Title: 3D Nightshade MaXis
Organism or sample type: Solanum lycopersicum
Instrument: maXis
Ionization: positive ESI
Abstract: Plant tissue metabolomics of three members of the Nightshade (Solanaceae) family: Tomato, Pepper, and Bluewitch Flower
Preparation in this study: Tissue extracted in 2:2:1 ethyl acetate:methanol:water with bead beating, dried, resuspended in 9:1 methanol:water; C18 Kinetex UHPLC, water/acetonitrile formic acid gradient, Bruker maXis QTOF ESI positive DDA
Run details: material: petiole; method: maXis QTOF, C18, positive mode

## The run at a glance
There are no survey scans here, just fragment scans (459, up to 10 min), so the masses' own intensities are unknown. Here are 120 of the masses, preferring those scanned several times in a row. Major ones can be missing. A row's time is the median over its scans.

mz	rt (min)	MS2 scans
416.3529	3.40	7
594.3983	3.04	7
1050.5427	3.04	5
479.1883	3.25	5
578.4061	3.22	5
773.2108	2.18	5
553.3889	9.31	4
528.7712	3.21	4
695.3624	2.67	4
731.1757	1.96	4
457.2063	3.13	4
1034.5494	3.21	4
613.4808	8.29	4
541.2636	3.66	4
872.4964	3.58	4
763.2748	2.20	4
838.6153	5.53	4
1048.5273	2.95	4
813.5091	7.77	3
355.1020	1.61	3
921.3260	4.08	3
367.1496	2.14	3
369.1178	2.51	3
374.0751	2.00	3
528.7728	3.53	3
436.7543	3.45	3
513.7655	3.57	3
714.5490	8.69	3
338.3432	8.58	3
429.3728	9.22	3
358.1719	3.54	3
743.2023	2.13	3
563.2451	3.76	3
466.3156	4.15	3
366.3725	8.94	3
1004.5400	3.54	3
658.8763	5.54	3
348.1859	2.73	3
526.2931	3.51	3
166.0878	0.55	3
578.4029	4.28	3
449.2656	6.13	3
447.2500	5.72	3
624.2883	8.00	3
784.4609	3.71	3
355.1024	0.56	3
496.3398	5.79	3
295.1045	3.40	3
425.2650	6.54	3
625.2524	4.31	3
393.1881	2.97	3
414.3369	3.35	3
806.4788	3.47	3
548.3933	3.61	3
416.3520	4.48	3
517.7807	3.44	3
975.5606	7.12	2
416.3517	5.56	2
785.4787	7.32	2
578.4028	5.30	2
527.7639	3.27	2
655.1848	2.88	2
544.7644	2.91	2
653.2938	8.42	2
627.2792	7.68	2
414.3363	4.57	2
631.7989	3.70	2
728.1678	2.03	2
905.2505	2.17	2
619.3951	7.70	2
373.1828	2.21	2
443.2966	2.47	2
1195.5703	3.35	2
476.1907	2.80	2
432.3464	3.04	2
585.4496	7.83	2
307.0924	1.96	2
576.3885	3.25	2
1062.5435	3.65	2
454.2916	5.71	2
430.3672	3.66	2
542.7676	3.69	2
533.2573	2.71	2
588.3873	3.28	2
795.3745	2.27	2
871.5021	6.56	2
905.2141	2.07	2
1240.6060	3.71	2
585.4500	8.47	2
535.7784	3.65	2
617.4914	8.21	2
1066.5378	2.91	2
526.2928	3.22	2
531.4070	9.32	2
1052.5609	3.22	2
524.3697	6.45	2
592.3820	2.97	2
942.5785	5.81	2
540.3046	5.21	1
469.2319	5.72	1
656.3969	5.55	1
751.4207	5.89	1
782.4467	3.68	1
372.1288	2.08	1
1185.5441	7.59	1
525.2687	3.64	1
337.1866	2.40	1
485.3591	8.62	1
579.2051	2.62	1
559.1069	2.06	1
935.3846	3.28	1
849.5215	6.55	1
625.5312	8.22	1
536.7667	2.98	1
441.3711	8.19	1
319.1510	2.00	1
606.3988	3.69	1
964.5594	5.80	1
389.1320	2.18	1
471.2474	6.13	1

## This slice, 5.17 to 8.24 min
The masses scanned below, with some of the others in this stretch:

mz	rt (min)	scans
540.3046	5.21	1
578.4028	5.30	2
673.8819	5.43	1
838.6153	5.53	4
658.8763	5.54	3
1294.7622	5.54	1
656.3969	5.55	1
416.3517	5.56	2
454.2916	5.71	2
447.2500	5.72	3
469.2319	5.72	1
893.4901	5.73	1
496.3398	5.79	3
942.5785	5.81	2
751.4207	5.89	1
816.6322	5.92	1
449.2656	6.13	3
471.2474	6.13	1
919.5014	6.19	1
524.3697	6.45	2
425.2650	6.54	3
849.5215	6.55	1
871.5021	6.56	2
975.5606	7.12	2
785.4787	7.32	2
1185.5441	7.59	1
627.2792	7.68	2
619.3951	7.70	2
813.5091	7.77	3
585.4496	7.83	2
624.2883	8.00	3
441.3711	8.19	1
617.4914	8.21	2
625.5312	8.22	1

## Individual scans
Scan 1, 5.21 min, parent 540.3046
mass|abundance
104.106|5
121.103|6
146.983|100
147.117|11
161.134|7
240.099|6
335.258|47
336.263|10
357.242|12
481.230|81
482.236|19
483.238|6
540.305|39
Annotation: Likely formula C26H48NO7P ([M+Na]+, ion C26H48NNaO7P+). This scan alone may not settle the call.
Assigned peaks:
540.305 precursor
161.134 C12H17+
147.117 C11H15+
146.983 C2H5NaO4P+
121.103 C9H13+

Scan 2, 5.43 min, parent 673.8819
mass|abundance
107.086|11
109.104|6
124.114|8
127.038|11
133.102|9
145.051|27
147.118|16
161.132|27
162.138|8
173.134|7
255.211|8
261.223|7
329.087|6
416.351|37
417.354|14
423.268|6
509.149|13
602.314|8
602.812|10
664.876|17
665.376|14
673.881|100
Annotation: Low-mass fragments fit 147.118 C11H15+, 124.114 C8H14N+, 107.086 C8H11+. Formula: undetermined. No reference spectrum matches.

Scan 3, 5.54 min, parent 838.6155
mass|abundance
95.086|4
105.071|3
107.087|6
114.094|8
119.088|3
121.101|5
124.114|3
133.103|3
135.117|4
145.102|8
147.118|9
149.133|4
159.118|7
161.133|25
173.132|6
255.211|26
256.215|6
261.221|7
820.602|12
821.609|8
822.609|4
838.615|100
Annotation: Low-mass fragments fit 159.118 C12H15+, 149.133 C11H17+, 147.118 C11H15+, 133.103 C10H13+, 124.114 C8H14N+, 107.087 C8H11+, 105.071 C8H9+, 95.086 C7H11+. Formula: undetermined. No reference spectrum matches.

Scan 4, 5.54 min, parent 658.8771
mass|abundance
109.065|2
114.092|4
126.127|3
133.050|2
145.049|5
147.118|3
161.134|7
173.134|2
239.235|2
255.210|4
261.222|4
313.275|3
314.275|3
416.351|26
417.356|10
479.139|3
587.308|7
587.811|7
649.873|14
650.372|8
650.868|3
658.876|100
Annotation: Low-mass fragments fit 173.134 C13H17+, 161.134 C12H17+, 147.118 C11H15+, 126.127 C8H16N+. Formula: undetermined. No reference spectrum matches.

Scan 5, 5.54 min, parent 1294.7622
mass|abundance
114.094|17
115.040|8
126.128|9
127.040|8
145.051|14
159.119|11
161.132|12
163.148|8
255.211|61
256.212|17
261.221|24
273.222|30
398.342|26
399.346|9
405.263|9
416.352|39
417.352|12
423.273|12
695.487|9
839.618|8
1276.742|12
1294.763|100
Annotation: Low-mass fragments fit 159.119 C12H15+, 126.128 C8H16N+, 115.040 C5H7O3+. Formula: undetermined. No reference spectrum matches.

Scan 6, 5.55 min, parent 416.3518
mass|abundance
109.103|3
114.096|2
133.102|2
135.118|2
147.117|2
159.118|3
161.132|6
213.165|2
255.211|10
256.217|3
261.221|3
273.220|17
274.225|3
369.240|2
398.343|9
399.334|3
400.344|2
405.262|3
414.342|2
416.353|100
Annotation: Likely Tomatidine, CC1CCC2(NC1)OC1CC3C4CCC5CC(O)CCC5(C)C4CCC3(C)C1C2C (C27H45NO2, [M+H]+).
Assigned peaks:
416.353 precursor
398.343 C27H44NO+ (H2O lost)
261.221 C18H29O+
255.211 C19H27+
213.165 C16H21+
161.132 C12H17+
159.118 C12H15+
147.117 C11H15+
135.118 C10H15+
133.102 C10H13+
109.103 C8H13+
Candidates for C27H45NO2 [M+H]+, with the chance of each:
Tomatidine, CC1CCC2(NC1)OC1CC3C4CCC5CC(O)CCC5(C)C4CCC3(C)C1C2C 87%
not listed 13%

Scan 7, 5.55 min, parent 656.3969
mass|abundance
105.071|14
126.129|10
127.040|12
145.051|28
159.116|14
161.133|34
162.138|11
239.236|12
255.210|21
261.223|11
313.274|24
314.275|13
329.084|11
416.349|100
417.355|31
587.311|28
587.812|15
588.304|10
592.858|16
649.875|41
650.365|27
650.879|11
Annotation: Low-mass fragments fit 126.129 C8H16N+, 105.071 C8H9+. Formula: undetermined. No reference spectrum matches.

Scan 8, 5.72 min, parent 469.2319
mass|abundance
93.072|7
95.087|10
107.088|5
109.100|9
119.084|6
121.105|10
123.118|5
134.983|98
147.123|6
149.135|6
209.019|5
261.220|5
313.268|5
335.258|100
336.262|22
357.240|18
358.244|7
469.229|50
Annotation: Low-mass fragments fit 149.135 C11H17+, 95.087 C7H11+, 93.072 C7H9+. Ranked ion formulas (unconfirmed): C22H39NaO7P+, score 0.11. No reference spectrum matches.

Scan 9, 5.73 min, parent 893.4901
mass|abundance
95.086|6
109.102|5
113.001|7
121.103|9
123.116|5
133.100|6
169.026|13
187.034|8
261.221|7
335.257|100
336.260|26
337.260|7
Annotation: Tentative composition C44H79O14P2+. Another ion of the same compound would help confirm this.

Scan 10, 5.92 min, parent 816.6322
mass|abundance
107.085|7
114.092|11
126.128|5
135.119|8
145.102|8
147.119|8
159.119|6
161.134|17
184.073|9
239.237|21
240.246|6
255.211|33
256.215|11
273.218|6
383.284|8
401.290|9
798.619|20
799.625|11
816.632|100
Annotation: Low-mass fragments fit 161.134 C12H17+, 147.119 C11H15+, 135.119 C10H15+, 126.128 C8H16N+. Formula: undetermined. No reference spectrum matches.

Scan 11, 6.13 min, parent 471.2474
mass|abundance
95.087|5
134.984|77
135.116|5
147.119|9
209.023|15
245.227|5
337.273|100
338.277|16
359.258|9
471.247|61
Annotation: [M+Na]+ of C22H41O7P; a weak lead is CCCCCC=CCC=CCCCCCCCC(=O)OCC(O)COP(=O)(O)OC or something close to it.
Assigned peaks:
471.247 precursor
359.258 C21H36NaO3+
337.273 C19H38NaO3+
147.119 C11H15+
134.984 CH5NaO4P+
95.087 C7H11+

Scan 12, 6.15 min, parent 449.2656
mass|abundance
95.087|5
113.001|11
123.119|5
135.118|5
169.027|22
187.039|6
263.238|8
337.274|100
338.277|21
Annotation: Elutes with scan 11, and together they fit one molecule, C22H41O7P, as [M+Na]+ there and [M+H]+ here. [M+H]+ of C22H41O7P; a weak lead is CCCCCC=CCC=CCCCCCCCC(=O)OCC(O)COP(=O)(O)OC or something close to it.
Assigned peaks:
337.274 C21H37O3+
263.238 C18H31O+
187.039 C4H12O6P+
169.027 C4H10O5P+
135.118 C10H15+
123.119 C9H15+
113.001 CH6O4P+
95.087 C7H11+

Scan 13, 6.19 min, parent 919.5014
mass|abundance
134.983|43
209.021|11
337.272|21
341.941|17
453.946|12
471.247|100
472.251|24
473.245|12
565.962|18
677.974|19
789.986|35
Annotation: Elutes with scan 11, and the two masses fit one molecule, C22H41O7P, as [M+Na]+ there and [2M+Na]+ here. The ion is then C44H82NaO14P2+.

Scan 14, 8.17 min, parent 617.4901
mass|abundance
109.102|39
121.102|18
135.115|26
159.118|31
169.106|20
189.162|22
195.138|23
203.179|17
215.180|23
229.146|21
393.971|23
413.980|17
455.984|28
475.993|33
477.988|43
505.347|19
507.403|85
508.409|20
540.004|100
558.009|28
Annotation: Low-mass fragments fit 159.118 C12H15+, 121.102 C9H13+. Formula: undetermined. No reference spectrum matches.

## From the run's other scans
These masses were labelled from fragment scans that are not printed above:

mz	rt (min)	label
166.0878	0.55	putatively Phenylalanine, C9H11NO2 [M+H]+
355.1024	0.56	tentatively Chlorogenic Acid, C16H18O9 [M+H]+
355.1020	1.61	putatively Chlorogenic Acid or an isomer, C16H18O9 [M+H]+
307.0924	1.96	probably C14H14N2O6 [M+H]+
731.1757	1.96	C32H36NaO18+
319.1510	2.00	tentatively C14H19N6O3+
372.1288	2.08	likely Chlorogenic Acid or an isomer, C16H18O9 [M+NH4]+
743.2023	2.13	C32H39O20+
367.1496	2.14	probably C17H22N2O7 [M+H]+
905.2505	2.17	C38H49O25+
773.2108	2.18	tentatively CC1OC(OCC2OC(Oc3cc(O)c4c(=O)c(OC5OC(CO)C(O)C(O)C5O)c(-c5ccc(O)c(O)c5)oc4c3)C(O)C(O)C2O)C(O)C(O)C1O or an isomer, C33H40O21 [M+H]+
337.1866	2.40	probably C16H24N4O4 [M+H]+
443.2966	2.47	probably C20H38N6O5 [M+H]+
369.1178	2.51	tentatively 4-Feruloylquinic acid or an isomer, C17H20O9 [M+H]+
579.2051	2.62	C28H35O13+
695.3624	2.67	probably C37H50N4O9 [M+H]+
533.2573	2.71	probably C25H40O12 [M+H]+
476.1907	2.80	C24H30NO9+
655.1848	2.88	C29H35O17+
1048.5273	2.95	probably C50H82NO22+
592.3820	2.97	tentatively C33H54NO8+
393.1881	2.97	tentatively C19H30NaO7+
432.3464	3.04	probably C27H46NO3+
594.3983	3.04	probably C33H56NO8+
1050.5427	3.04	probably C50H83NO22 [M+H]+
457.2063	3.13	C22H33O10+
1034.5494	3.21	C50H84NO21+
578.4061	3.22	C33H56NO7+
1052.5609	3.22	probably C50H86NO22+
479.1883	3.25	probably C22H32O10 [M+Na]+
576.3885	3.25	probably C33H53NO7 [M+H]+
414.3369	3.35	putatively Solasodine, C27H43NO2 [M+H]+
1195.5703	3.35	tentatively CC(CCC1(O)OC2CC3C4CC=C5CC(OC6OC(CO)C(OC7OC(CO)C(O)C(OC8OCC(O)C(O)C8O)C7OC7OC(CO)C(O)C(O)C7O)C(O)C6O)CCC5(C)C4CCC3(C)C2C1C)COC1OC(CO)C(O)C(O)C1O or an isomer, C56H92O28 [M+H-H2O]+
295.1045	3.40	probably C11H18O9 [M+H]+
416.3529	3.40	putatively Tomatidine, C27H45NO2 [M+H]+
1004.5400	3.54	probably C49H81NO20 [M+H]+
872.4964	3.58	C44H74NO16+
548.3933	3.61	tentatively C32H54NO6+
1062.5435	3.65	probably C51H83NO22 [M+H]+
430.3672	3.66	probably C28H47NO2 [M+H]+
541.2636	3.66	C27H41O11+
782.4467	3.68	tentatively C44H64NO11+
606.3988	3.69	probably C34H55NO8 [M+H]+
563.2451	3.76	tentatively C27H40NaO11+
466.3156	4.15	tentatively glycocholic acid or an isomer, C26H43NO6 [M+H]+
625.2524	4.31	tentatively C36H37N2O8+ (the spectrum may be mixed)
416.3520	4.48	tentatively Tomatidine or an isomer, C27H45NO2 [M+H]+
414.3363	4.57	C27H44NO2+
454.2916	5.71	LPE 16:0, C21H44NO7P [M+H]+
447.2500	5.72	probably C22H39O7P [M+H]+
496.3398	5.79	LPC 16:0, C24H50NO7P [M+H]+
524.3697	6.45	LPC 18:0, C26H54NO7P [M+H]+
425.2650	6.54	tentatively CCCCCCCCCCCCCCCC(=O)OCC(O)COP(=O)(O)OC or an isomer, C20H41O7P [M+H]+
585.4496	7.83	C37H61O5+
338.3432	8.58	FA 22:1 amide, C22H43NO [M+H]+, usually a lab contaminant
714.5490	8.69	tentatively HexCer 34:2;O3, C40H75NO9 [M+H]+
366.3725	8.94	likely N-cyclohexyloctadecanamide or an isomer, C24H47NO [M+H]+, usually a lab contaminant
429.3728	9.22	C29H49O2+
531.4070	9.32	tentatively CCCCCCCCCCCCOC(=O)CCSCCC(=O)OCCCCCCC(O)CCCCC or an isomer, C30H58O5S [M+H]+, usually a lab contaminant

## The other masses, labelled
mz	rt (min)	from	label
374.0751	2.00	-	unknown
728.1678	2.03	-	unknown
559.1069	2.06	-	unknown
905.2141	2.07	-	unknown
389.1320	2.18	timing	probably [M+Na]+ of the molecule that gives 367.1496 (C17H22N2O7)
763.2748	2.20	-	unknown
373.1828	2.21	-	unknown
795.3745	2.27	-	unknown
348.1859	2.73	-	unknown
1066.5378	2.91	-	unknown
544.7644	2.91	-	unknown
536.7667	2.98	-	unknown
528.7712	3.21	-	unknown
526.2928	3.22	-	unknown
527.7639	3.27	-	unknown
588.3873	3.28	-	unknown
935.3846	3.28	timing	probably [2M+Na]+ of the molecule that gives 479.1883 (C22H32O10)
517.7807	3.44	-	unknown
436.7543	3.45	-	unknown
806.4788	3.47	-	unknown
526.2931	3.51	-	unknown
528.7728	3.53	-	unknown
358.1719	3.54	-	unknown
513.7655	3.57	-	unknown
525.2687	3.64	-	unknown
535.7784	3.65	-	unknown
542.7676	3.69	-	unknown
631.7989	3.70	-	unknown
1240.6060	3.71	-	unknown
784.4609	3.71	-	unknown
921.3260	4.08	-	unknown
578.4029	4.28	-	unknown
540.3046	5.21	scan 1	probably C26H48NO7P [M+Na]+
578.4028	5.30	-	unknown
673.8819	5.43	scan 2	unknown
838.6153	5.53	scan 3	unknown
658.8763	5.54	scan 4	unknown
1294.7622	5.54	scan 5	unknown
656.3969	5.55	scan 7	unknown
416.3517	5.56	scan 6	likely Tomatidine, C27H45NO2 [M+H]+
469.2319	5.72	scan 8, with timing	probably [M+Na]+ of the molecule that gives 447.2500 (C22H39O7P)
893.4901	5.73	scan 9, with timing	probably [2M+H]+ of the molecule that gives 447.2500 (C22H39O7P)
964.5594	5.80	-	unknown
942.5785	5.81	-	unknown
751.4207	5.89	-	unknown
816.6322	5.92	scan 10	unknown
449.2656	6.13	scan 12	tentatively CCCCCC=CCC=CCCCCCCCC(=O)OCC(O)COP(=O)(O)OC or an isomer, C22H41O7P [M+H]+
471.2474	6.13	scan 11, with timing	probably [M+Na]+ of the molecule that gives 449.2656 (tentatively CCCCCC=CCC=CCCCCCCCC(=O)OCC(O)COP(=O)(O)OC or an isomer)
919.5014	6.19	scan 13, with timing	probably [2M+Na]+ of the molecule that gives 449.2656 (tentatively CCCCCC=CCC=CCCCCCCCC(=O)OCC(O)COP(=O)(O)OC or an isomer)
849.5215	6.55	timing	probably [2M+H]+ of the molecule that gives 425.2650 (tentatively CCCCCCCCCCCCCCCC(=O)OCC(O)COP(=O)(O)OC or an isomer)
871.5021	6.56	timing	probably [2M+Na]+ of the molecule that gives 425.2650 (tentatively CCCCCCCCCCCCCCCC(=O)OCC(O)COP(=O)(O)OC or an isomer)
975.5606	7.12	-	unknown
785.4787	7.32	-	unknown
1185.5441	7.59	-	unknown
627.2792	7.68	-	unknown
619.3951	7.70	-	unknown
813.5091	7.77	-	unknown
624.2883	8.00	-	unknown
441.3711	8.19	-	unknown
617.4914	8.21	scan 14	unknown
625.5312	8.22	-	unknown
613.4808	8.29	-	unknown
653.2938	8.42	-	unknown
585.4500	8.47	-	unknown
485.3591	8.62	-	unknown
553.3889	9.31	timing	probably [M+Na]+ of the molecule that gives 531.4070 (tentatively CCCCCCCCCCCCOC(=O)CCSCCC(=O)OCCCCCCC(O)CCCCC or an isomer), usually a lab contaminant

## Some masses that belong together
- At 2.14 min, 2 masses probably come from one molecule, C17H22N2O7: 367.1496 [M+H]+ and 389.1320 [M+Na]+.
- At 3.25 min, 2 masses probably come from one molecule, C22H32O10: 479.1883 [M+Na]+ and 935.3846 [2M+Na]+.
- At 5.72 min, 3 masses probably come from one molecule, C22H39O7P: 447.2500 [M+H]+, 469.2319 [M+Na]+ and 893.4901 [2M+H]+.
- At 6.13 min, 3 masses probably come from one molecule, tentatively CCCCCC=CCC=CCCCCCCCC(=O)OCC(O)COP(=O)(O)OC or an isomer (C22H41O7P): 449.2656 [M+H]+, 471.2474 [M+Na]+ and 919.5014 [2M+Na]+.
- At 6.54 min, 3 masses probably come from one molecule, tentatively CCCCCCCCCCCCCCCC(=O)OCC(O)COP(=O)(O)OC or an isomer (C20H41O7P): 425.2650 [M+H]+, 849.5215 [2M+H]+ and 871.5021 [2M+Na]+.
- At 9.32 min, 2 masses probably come from one molecule, tentatively CCCCCCCCCCCCOC(=O)CCSCCC(=O)OCCCCCCC(O)CCCCC or an isomer (C30H58O5S), usually a lab contaminant: 531.4070 [M+H]+ and 553.3889 [M+Na]+.